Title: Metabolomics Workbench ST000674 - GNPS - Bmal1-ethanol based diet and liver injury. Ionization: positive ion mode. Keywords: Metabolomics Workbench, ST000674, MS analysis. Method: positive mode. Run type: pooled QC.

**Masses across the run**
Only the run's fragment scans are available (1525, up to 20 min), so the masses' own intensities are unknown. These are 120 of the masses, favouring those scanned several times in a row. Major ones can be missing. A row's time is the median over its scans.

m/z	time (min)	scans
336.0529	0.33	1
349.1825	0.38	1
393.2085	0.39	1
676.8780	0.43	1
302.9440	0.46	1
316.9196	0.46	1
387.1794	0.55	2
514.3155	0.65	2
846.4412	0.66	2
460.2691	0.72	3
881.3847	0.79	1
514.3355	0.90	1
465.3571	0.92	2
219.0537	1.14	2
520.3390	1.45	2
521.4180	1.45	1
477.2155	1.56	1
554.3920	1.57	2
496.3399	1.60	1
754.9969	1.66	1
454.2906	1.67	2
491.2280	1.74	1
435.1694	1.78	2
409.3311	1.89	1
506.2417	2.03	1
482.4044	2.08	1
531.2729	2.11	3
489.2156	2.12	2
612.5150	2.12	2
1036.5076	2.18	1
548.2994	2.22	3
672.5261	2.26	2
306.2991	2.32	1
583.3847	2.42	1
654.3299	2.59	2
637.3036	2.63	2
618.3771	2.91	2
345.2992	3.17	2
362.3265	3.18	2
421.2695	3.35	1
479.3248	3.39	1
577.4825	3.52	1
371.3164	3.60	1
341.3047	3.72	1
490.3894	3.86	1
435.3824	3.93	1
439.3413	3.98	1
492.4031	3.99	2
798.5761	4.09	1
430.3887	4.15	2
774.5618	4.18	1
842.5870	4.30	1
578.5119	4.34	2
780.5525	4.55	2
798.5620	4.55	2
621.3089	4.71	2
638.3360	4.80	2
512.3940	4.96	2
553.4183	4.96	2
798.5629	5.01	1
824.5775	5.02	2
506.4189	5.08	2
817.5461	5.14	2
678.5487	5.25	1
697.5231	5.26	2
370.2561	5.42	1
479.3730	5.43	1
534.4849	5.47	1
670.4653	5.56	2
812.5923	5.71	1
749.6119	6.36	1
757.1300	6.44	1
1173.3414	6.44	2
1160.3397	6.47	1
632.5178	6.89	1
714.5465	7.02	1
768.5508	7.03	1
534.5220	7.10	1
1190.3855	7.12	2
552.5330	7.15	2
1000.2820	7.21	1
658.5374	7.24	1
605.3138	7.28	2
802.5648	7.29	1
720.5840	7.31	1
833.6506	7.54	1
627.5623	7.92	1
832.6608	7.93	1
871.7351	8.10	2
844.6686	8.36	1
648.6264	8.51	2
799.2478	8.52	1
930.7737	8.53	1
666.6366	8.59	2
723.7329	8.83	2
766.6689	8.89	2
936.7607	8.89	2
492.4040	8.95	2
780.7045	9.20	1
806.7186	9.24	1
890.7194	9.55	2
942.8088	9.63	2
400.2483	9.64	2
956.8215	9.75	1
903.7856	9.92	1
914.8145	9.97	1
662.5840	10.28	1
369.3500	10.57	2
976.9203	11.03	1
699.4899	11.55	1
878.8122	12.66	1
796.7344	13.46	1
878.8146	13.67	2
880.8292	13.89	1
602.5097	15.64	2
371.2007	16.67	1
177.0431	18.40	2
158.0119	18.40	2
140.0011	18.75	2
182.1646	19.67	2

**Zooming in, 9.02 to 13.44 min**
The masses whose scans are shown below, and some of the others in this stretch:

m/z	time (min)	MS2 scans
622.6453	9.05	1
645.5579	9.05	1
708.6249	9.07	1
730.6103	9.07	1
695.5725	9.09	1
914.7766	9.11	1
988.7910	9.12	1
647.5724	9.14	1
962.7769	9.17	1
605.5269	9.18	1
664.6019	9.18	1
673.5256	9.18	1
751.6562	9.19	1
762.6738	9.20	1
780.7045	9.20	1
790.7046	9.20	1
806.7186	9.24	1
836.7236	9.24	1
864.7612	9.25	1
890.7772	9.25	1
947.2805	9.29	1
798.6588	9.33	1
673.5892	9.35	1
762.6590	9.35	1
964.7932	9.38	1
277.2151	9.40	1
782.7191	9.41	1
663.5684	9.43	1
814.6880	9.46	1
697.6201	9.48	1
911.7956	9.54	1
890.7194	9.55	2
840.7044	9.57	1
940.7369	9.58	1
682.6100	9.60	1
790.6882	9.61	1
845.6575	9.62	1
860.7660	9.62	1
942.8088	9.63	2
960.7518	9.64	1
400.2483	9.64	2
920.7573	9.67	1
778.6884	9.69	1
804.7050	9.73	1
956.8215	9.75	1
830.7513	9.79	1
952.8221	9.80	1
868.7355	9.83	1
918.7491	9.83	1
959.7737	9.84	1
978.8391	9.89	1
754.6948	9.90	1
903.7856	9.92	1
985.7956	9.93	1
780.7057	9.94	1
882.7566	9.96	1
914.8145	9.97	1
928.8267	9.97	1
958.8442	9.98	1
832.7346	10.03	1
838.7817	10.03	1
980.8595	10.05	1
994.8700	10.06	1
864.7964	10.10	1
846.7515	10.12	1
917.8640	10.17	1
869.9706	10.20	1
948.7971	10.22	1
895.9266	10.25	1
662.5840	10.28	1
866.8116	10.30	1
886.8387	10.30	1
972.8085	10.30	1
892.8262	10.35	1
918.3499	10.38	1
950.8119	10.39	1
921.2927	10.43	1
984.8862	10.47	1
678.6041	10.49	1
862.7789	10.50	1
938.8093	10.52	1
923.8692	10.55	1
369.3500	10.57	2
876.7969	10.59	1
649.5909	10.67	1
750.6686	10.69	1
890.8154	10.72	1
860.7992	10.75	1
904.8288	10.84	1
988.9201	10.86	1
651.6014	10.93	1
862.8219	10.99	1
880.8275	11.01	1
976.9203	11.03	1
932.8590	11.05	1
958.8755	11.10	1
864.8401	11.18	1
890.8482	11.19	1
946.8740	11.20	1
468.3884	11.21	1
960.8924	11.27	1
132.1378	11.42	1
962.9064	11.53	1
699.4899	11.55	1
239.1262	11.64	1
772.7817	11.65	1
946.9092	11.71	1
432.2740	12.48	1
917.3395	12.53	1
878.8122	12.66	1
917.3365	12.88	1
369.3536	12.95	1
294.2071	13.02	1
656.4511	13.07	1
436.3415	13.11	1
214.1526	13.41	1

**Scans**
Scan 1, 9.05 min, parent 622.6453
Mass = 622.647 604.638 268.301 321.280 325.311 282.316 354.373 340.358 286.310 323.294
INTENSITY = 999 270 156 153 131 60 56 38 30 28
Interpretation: C41H84NO2+; most likely C41H83NO2 as [M+H]+. No structure assigned.
Assigned peaks:
- 268.301 = C18H38N+
- 282.316 = C19H40N+
- 286.310 = C18H40NO+
- 323.294 = C21H39O2+
- 325.311 = C21H41O2+
- 340.358 = C22H46NO+
- 354.373 = C23H48NO+
- 604.638 = C41H82NO+ loss of H2O
- 622.647 = C41H84NO2+ precursor
Possible structures for C41H83NO2 [M+H]+ (probability):
- 0.18 CCCCCCCCCCCCCCCCCCCCCCC(=O)NC(C)C(O)CCCCCCCCCCCCCCC (in silico)
- 0.82 other

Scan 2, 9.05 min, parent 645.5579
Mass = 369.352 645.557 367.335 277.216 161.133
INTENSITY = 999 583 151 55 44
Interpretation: Tentatively the lipid CE 18:4 (C45H72O2, [M+H]+).
Assigned peaks:
- 161.133 = C12H17+
- 277.216 = C18H29O2+
- 367.335 = C27H43+
- 369.352 = C27H45+
- 645.557 = C45H73O2+ precursor

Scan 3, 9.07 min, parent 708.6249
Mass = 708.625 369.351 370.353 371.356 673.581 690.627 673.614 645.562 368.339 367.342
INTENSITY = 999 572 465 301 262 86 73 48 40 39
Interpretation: Ion formula probably C47H82NO3+. Likely class: Steroids and steroid derivatives.
Assigned peaks:
- 369.351 = C27H45+
- 371.356 = C26H45N+•
- 645.562 = C45H73O2+
- 673.614 = C47H79NO+•
- 708.625 = C47H82NO3+ precursor

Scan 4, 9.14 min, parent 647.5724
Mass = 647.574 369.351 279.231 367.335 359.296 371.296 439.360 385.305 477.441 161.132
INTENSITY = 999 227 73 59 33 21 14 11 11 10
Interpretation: Tentatively the lipid CE 18:3 (C45H74O2, [M+H]+).
Assigned peaks:
- 161.132 = C12H17+
- 279.231 = C18H31O2+
- 359.296 = C24H39O2+
- 367.335 = C27H43+
- 369.351 = C27H45+
- 371.296 = C25H39O2+
- 439.360 = C30H47O2+
- 647.574 = C45H75O2+ precursor

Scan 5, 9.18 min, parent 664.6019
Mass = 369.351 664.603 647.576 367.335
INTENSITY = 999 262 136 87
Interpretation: Elutes with scan 4, and the two masses fit one molecule, C45H74O2, as [M+H]+ there and [M+NH4]+ here. Fragments are those of a cholesteryl ester. Mass fits CE 18:3, C45H74O2, as [M+NH4]+.
Assigned peaks:
- 367.335 = C27H43+
- 369.351 = C27H45+
- 647.576 = C45H75O2+ loss of NH3
- 664.603 = C45H78NO2+ precursor

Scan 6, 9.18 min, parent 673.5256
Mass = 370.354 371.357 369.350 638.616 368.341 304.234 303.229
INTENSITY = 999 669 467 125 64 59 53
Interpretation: Ranked ion formulas (unconfirmed): C37H74N2O6P+ 0.30.

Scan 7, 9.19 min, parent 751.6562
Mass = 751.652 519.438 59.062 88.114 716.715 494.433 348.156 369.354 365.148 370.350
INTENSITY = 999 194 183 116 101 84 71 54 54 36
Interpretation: Ion formula probably C45H87N2O6+. Another ion of the same compound would help confirm this.

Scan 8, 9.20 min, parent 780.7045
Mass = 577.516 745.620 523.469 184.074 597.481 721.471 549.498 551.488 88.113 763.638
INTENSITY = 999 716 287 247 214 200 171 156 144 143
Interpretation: Ion formula probably C48H94NO6+.
Assigned peaks:
- 523.469 = C33H63O4+
- 577.516 = C37H69O4+

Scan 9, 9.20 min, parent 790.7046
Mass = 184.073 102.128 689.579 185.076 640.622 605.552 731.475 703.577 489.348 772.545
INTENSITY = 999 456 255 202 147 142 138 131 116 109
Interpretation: Small ions: 102.128 C6H16N+.

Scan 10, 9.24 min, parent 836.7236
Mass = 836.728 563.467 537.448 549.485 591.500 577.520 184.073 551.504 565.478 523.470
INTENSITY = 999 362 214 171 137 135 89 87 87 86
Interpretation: C51H98NO7+; most likely C51H94O7 as [M+NH4]+. No structure assigned.
Assigned peaks:
- 523.470 = C33H63O4+
- 549.485 = C35H65O4+
- 551.504 = C35H67O4+
- 563.467 = C35H63O5+
- 577.520 = C37H69O4+
- 591.500 = C37H67O5+
- 836.728 = C51H98NO7+ precursor

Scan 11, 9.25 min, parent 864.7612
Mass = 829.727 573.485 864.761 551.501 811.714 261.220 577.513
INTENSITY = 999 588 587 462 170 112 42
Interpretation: C53H102NO7+; most likely C53H98O7 as [M+NH4]+. No structure assigned.
Assigned peaks:
- 261.220 = C18H29O+
- 551.501 = C35H67O4+
- 811.714 = C53H95O5+ loss of 2 H2O + NH3
- 829.727 = C53H97O6+ loss of H2O + NH3
- 864.761 = C53H102NO7+ precursor

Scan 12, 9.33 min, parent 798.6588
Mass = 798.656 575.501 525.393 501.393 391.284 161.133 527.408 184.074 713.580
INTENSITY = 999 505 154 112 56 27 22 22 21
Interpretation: Ion formula probably C50H88NO6+.
Assigned peaks:
- 161.133 = C12H17+
- 391.284 = C24H39O4+
- 501.393 = C32H53O4+
- 525.393 = C34H53O4+
- 527.408 = C34H55O4+
- 575.501 = C37H67O4+
- 798.656 = C50H88NO6+ precursor

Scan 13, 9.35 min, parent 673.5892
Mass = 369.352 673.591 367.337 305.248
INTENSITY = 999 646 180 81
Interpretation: Ranked ion formulas (unconfirmed): C47H77O2+ 0.74. Top candidate: [M+H]+ of C47H76O2. Under C47H77O2+: peaks explained: 369.352 C27H45+, 367.337 C27H43+, 305.248 C20H33O2+.

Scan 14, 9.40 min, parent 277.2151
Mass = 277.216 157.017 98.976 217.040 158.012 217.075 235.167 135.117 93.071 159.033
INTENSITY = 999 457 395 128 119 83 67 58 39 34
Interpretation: Ion formula probably C18H29O2+. Another ion of the same compound would help confirm this. Some main peaks are unassigned, so the spectrum may be mixed.

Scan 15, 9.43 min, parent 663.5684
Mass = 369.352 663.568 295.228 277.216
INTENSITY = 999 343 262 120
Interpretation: C45H75O3+; most likely C45H74O3 as [M+H]+. No structure assigned. Likely class: Steroids and steroid derivatives.
Assigned peaks:
- 277.216 = C18H29O2+
- 295.228 = C18H31O3+
- 369.352 = C27H45+
- 663.568 = C45H75O3+ precursor
Possible structures for C45H74O3 [M+H]+ (probability):
- 0.14 CCCCCc1oc(CCCCCCC(=O)OC2CCC3(C)C(=CCC4C3CCC3(C)C(C(C)CCCC(C)C)CCC43)C2)c(C)c1C
- 0.86 other

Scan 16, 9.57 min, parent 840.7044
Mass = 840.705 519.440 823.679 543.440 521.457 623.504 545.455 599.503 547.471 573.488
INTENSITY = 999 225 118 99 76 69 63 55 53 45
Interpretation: triacylglycerol; TG 50:6; C53H90O6; [M+NH4]+. Only the total of carbons and double bonds is known.
Assigned peaks:
- 519.440 = C33H59O4+
- 521.457 = C33H61O4+
- 543.440 = C35H59O4+
- 545.455 = C35H61O4+
- 547.471 = C35H63O4+
- 573.488 = C37H65O4+
- 599.503 = C39H67O4+
- 623.504 = C41H67O4+
- 823.679 = C53H91O6+ loss of NH3
- 840.705 = C53H94NO6+ precursor

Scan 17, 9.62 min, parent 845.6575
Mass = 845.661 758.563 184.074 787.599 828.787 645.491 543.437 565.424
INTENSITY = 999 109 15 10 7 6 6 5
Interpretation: Appears at about the same time as scan 16, and together they fit one molecule, C53H90O6, as [M+NH4]+ there and [M+Na]+ here. So this ion is probably C53H90NaO6+.

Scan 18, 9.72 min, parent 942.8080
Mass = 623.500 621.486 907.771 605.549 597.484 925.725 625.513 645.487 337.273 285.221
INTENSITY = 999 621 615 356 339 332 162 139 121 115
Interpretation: Ion formula probably C59H108NO7+. This scan alone may not settle the call.

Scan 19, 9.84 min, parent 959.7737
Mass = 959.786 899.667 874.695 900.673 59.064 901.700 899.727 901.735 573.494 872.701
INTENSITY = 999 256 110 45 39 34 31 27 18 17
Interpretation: Ion formula probably C61H103N2O6+. Another ion of the same compound would help confirm this.

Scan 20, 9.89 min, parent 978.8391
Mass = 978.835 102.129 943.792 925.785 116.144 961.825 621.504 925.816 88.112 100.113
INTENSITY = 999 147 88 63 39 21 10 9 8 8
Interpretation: Small ions: 116.144 C7H18N+, 102.129 C6H16N+, 100.113 C6H14N+, 88.112 C5H14N+.

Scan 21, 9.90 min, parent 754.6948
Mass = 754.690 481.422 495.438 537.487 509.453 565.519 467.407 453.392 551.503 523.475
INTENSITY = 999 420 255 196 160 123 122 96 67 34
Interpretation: Ion formula C46H92NO6+; adduct and structure open. Likely class: Glycerolipids.
Assigned peaks:
- 453.392 = C28H53O4+
- 467.407 = C29H55O4+
- 509.453 = C32H61O4+
- 523.475 = C33H63O4+
- 537.487 = C34H65O4+
- 551.503 = C35H67O4+
- 565.519 = C36H69O4+
- 754.690 = C46H92NO6+ precursor

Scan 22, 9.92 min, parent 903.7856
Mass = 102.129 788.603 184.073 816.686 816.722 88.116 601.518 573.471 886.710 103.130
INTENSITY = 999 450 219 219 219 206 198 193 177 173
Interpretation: Tentatively the lipid PC O-44:1 (C52H104NO7P, [M+NH4]+).

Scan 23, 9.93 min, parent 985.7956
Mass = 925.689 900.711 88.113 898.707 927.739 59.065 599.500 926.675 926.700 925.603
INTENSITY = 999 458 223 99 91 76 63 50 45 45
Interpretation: Ion formula probably C63H105N2O6+. Another ion of the same compound would help confirm this.

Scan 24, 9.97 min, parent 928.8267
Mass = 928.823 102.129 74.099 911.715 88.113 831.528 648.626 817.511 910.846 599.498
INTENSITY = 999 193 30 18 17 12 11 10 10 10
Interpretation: Small ions: 102.129 C6H16N+, 88.113 C5H14N+.

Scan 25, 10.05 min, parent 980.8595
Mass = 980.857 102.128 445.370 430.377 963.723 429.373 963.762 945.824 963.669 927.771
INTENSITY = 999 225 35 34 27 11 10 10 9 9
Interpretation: Ion formula probably C63H114NO6+. The call may need more than this one scan.
Assigned peaks:
- 429.373 = C29H49O2+
- 445.370 = C29H49O3+
- 945.824 = C63H109O5+ loss of H2O + NH3
- 980.857 = C63H114NO6+ precursor

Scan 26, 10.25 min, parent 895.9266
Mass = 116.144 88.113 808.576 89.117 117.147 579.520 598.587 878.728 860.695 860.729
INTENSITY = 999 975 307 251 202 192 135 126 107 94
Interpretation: Small ions: 116.144 C7H18N+, 88.113 C5H14N+.

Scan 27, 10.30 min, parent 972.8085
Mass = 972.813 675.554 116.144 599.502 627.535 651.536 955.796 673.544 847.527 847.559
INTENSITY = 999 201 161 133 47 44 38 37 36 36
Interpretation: Small ions: 116.144 C7H18N+.

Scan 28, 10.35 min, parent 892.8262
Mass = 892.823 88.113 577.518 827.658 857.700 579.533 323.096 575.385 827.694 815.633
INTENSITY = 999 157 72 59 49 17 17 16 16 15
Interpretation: Small ions: 88.113 C5H14N+.

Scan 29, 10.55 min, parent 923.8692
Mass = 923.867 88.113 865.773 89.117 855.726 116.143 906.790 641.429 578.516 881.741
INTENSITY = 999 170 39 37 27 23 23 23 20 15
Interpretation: Small ions: 116.143 C7H18N+, 88.113 C5H14N+.

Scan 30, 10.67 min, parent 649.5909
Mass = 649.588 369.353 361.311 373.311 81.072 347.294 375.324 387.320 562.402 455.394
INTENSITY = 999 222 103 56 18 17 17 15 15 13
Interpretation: Tentatively the lipid CE 18:2 (C45H76O2, [M+H]+).
Assigned peaks:
- 347.294 = C23H39O2+
- 361.311 = C24H41O2+
- 369.353 = C27H45+
- 373.311 = C25H41O2+
- 375.324 = C25H43O2+
- 649.588 = C45H77O2+ precursor

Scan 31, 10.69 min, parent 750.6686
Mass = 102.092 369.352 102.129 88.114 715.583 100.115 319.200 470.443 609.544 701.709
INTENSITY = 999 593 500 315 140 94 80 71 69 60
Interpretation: Small ions: 102.092 C5H12NO+.

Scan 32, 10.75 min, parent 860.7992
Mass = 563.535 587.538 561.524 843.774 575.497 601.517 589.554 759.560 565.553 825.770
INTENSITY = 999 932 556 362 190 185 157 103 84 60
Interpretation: Ion formula probably C55H106NO5+. Another ion of the same compound would help confirm this.

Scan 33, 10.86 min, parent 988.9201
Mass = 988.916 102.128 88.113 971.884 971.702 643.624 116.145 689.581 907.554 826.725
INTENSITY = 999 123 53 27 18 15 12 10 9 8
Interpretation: Small ions: 102.128 C6H16N+, 88.113 C5H14N+.

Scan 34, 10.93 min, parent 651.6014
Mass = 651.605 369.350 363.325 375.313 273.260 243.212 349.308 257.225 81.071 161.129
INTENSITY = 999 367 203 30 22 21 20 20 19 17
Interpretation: Tentatively the lipid CE 18:1 (C45H78O2, [M+H]+).
Assigned peaks:
- 243.212 = C18H27+
- 363.325 = C24H43O2+
- 369.350 = C27H45+
- 651.605 = C45H79O2+ precursor

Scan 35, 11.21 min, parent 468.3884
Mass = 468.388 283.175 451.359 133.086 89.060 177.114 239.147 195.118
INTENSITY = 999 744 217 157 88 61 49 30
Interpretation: Tentatively Hexaethylene glycol monododecyl ether, CCCCCCCCCCCCOCCOCCOCCOCCOCCOCCO or a related isomer (C24H50O7, [M+NH4]+). Likely class: Organooxygen compounds.
Assigned peaks:
- 283.175 = C12H27O7+
- 468.388 = C24H54NO7+ precursor
Possible structures for C24H50O7 [M+NH4]+ (probability):
- 0.27 Hexaethylene glycol monododecyl ether, CCCCCCCCCCCCOCCOCCOCCOCCOCCOCCO
- 0.04 CCCCCCCCCCC(C)OCCOCCOCCOCCOCCOCCO (in silico)
- 0.03 CCCCCCCC(CCCC)OCCOCCOCCOCCOCCOCCO
- 0.66 other

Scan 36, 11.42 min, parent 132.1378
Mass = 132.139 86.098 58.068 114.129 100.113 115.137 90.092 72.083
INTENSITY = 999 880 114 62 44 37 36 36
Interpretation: Ion formula probably C7H18NO+. The call may need more than this one scan.

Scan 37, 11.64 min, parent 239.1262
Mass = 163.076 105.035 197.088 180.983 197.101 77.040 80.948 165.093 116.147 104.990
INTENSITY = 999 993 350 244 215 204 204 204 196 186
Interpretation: No annotation.

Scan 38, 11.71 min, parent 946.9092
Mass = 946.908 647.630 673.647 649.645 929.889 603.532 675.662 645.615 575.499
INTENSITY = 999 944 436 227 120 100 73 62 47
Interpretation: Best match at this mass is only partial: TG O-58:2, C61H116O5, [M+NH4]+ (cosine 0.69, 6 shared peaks). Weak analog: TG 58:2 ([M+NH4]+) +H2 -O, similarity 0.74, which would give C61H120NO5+. Losses from the precursor: NH3 to 929.889.

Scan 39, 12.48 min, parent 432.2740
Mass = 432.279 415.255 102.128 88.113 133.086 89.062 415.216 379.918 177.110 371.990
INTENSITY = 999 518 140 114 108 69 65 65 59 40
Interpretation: Small ions: 102.128 C6H16N+.

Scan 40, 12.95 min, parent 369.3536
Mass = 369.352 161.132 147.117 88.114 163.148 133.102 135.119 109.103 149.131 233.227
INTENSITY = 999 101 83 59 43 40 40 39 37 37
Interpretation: Small ions: 163.148 C12H19+, 161.132 C12H17+, 147.117 C11H15+, 133.102 C10H13+.

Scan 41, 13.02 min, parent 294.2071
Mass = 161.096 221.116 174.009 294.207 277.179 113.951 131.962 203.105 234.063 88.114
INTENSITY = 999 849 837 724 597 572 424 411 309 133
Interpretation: Not annotated.

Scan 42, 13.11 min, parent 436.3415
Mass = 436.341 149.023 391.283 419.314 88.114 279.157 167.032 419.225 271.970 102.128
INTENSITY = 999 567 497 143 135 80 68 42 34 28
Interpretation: Ion formula probably C26H46NO4+. The call may need more than this one scan.
Assigned peaks:
- 149.023 = C8H5O3+
- 391.283 = C24H39O4+ loss of C2H7N
- 419.314 = C26H43O4+ loss of NH3
- 436.341 = C26H46NO4+ precursor

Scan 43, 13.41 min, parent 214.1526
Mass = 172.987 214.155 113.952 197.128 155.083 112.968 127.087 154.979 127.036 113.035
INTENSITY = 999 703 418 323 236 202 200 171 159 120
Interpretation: Ion formula probably C10H20N3O2+. The call may need more than this one scan. Some main peaks are unassigned, so the spectrum may be mixed.

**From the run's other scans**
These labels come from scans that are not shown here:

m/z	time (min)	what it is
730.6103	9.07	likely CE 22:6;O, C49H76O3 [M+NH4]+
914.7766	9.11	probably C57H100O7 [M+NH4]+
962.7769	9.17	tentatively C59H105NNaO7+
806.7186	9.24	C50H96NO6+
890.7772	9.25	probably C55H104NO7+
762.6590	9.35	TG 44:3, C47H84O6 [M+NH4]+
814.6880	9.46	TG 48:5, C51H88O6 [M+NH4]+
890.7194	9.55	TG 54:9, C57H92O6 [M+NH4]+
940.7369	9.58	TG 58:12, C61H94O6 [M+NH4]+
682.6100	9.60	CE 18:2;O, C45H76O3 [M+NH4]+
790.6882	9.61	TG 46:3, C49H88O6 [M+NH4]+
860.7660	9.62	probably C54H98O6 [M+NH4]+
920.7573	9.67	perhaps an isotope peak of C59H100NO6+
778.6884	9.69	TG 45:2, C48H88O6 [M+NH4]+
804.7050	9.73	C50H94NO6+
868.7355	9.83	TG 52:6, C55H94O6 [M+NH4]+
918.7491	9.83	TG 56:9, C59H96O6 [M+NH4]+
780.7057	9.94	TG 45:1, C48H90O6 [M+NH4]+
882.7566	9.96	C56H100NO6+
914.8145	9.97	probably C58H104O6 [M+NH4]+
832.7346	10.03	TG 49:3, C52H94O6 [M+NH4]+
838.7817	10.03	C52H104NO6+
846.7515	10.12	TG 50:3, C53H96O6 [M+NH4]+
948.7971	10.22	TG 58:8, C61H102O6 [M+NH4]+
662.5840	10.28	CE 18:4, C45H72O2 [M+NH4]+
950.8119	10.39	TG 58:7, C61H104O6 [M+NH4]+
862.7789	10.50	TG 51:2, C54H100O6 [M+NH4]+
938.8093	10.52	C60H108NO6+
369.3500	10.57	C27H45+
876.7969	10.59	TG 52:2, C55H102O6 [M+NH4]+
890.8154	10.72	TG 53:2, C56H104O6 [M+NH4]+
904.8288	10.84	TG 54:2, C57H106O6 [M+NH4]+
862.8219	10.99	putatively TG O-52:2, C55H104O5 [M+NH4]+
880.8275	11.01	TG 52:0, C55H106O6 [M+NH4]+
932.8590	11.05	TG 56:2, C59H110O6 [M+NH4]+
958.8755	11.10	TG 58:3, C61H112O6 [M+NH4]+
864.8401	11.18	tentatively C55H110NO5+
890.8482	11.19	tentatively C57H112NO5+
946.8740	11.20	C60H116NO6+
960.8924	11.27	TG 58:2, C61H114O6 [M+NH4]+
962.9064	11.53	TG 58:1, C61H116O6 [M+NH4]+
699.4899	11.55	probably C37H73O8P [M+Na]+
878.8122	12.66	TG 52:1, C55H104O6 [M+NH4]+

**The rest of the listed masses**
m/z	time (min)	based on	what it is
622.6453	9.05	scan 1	probably C41H83NO2 [M+H]+
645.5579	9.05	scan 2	tentatively CE 18:4, C45H72O2 [M+H]+
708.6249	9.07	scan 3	tentatively C47H82NO3+
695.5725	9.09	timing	probably [M+H-H2O]+ of the molecule that gives 730.6103 (likely CE 22:6;O)
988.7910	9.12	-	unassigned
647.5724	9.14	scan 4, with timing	probably [M+H]+ of the molecule that gives 664.6019 (CE 18:3)
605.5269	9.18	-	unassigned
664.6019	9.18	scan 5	CE 18:3, C45H74O2 [M+NH4]+
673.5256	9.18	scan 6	unassigned
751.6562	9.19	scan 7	tentatively C45H87N2O6+
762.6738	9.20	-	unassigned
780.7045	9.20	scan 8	tentatively C48H94NO6+
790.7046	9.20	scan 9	unassigned
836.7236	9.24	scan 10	probably C51H94O7 [M+NH4]+
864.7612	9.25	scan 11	probably C53H98O7 [M+NH4]+
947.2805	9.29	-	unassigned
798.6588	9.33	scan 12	tentatively C50H88NO6+
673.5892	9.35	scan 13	unassigned
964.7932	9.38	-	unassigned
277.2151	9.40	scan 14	tentatively C18H29O2+ (the spectrum may be mixed)
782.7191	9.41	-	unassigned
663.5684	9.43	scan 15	probably C45H74O3 [M+H]+
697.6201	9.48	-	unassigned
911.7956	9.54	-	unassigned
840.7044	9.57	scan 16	TG 50:6, C53H90O6 [M+NH4]+
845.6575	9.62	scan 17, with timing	probably [M+Na]+ of the molecule that gives 840.7044 (TG 50:6)
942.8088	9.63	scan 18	tentatively C59H108NO7+
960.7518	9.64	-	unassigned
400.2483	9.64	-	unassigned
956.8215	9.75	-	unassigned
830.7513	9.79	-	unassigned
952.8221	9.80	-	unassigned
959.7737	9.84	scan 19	tentatively C61H103N2O6+
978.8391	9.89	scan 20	unassigned
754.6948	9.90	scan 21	C46H92NO6+
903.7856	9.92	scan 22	tentatively PC O-44:1, C52H104NO7P [M+NH4]+
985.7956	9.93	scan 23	tentatively C63H105N2O6+
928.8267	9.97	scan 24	unassigned
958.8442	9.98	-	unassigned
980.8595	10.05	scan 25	tentatively C63H114NO6+
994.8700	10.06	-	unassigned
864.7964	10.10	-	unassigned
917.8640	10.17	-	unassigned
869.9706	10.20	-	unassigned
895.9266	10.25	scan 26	unassigned
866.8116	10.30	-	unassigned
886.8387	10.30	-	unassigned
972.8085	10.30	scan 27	unassigned
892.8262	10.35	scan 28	unassigned
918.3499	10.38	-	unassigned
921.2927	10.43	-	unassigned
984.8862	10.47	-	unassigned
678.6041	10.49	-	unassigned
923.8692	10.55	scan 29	unassigned
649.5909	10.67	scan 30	tentatively CE 18:2, C45H76O2 [M+H]+
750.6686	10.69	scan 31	unassigned
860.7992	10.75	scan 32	tentatively C55H106NO5+
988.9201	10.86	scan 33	unassigned
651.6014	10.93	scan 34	tentatively CE 18:1, C45H78O2 [M+H]+
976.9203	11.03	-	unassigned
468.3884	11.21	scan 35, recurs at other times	tentatively Hexaethylene glycol monododecyl ether or an isomer, C24H50O7 [M+NH4]+, usually a lab contaminant (perhaps background, or a peak's tail)
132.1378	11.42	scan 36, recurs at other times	tentatively C7H18NO+ (perhaps background, or a peak's tail)
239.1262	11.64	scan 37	unassigned
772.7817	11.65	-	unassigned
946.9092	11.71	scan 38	unassigned
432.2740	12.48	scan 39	unassigned
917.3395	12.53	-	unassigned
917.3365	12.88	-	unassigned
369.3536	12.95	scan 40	unassigned
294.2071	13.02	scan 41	unassigned
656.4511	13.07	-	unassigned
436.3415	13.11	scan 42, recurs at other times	tentatively C26H46NO4+ (perhaps background, or a peak's tail)
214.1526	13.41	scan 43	tentatively C10H20N3O2+ (the spectrum may be mixed)

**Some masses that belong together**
- At 9.07 min, 2 masses probably come from one molecule, likely CE 22:6;O (C49H76O3): 730.6103 [M+NH4]+ and 695.5725 [M+H-H2O]+.
- At 9.18 min, 2 masses probably come from one molecule, CE 18:3 (C45H74O2): 664.6019 [M+NH4]+ and 647.5724 [M+H]+.
- At 9.57 min, 2 masses probably come from one molecule, TG 50:6 (C53H90O6): 840.7044 [M+NH4]+ and 845.6575 [M+Na]+.